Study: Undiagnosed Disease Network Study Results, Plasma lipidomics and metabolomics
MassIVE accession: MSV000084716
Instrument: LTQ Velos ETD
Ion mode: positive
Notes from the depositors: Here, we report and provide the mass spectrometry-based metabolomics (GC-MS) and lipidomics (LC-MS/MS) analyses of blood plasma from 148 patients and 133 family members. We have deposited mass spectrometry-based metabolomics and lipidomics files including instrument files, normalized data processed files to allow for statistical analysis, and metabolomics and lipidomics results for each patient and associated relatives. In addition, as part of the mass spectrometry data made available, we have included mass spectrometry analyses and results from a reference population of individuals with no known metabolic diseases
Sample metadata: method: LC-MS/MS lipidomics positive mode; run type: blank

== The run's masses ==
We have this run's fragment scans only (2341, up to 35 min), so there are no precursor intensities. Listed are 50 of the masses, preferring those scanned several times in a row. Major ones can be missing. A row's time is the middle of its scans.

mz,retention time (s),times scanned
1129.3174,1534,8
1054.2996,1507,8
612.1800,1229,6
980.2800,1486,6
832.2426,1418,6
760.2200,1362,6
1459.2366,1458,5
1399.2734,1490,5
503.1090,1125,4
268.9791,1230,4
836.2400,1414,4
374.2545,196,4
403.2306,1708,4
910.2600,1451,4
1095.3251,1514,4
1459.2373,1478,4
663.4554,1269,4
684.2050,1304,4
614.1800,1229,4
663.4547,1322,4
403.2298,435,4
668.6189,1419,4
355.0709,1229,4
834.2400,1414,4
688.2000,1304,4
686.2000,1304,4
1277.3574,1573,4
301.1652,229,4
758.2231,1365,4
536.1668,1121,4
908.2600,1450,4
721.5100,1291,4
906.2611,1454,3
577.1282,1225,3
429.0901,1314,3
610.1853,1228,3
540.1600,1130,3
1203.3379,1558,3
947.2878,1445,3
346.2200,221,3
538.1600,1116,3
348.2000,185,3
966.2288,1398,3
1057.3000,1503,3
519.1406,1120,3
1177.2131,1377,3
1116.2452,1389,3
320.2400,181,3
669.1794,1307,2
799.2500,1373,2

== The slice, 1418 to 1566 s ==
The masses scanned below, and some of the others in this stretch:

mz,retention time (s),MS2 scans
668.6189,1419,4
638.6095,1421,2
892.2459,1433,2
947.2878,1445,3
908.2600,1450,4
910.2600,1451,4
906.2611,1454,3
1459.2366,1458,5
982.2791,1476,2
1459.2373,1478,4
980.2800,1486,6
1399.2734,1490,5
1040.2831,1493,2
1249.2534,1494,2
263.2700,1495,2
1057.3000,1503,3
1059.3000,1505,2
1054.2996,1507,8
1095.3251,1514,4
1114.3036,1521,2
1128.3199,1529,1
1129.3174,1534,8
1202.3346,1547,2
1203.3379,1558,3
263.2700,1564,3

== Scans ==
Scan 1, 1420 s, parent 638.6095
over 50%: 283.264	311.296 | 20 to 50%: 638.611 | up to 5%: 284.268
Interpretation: Ion formula probably C40H80NO4+.
Peak formulas, by exact mass: 283.264: C18H35O2+; 311.296: C20H39O2+; 638.611: C40H80NO4+ precursor

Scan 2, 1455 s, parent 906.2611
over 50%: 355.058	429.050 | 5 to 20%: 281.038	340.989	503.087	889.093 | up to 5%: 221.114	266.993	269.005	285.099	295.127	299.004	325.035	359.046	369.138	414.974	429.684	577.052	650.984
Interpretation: Likely siloxane background ion. A better scan would help confirm this.

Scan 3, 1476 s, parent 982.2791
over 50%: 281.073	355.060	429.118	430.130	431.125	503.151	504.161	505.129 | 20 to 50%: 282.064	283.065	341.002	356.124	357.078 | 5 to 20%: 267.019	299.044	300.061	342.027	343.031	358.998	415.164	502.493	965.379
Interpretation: Ion formula probably C43H52NO25+. A better scan would help confirm this.
Peak formulas, by exact mass: 283.065: C9H15O10+; 343.031: C13H11O11+; 357.078: C22H13O5+; 429.118: C22H21O9+; 430.130: C25H20NO6+; 503.151: C32H23O6+

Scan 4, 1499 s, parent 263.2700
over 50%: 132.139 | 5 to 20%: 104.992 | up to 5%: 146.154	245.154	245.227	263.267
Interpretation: Ion formula probably C14H35N2O2+.
Peak formulas, by exact mass: 132.139: C7H18NO+; 263.267: C14H35N2O2+ precursor

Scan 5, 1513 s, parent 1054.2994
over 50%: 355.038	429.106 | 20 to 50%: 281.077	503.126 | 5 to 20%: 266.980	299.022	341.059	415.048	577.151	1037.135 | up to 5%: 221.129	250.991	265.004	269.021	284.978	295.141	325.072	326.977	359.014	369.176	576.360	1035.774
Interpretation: Likely siloxane background ion. A better scan would help confirm this.

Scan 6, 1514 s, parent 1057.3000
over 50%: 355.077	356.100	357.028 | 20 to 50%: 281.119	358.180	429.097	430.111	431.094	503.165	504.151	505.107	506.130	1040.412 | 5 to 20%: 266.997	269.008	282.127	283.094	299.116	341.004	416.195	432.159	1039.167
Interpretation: Likely siloxane background ion. A better scan would help confirm this.

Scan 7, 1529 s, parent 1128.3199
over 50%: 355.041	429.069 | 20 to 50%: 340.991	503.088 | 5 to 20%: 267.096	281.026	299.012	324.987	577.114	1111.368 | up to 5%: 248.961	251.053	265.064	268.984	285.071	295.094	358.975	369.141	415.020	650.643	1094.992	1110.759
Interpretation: Likely siloxane background ion. A better scan would help confirm this.

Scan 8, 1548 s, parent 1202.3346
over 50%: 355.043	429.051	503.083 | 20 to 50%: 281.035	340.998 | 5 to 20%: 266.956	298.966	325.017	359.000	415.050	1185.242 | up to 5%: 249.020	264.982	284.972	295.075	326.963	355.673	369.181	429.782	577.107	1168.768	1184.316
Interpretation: Likely siloxane background ion. A better scan would help confirm this.

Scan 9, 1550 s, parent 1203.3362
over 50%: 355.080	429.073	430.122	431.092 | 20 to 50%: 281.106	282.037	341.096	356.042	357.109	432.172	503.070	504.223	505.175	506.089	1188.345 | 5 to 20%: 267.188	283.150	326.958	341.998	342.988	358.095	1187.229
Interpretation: Likely siloxane background ion. A better scan would help confirm this.

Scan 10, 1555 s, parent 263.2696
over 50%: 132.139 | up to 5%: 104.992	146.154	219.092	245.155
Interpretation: Ion formula probably C14H35N2O2+.
Peak formulas, by exact mass: 132.139: C7H18NO+

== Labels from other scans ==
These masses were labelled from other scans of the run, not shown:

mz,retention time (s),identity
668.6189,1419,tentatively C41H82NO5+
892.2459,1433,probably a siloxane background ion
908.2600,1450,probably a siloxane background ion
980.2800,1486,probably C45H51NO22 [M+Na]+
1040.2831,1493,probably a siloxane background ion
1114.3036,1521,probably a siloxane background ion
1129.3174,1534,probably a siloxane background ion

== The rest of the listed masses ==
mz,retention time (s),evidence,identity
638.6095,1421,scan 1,tentatively C40H80NO4+
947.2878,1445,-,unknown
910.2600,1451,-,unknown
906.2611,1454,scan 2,probably a siloxane background ion
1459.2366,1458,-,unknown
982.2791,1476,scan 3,tentatively C43H52NO25+
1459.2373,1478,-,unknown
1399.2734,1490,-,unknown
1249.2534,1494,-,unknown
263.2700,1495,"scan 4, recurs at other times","tentatively C14H35N2O2+ (perhaps background, or a peak's tail)"
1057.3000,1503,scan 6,probably a siloxane background ion
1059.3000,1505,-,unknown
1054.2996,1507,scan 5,probably a siloxane background ion
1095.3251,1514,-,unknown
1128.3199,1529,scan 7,probably a siloxane background ion
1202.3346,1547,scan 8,probably a siloxane background ion
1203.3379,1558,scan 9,probably a siloxane background ion
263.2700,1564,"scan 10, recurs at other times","tentatively C14H35N2O2+ (perhaps background, or a peak's tail)"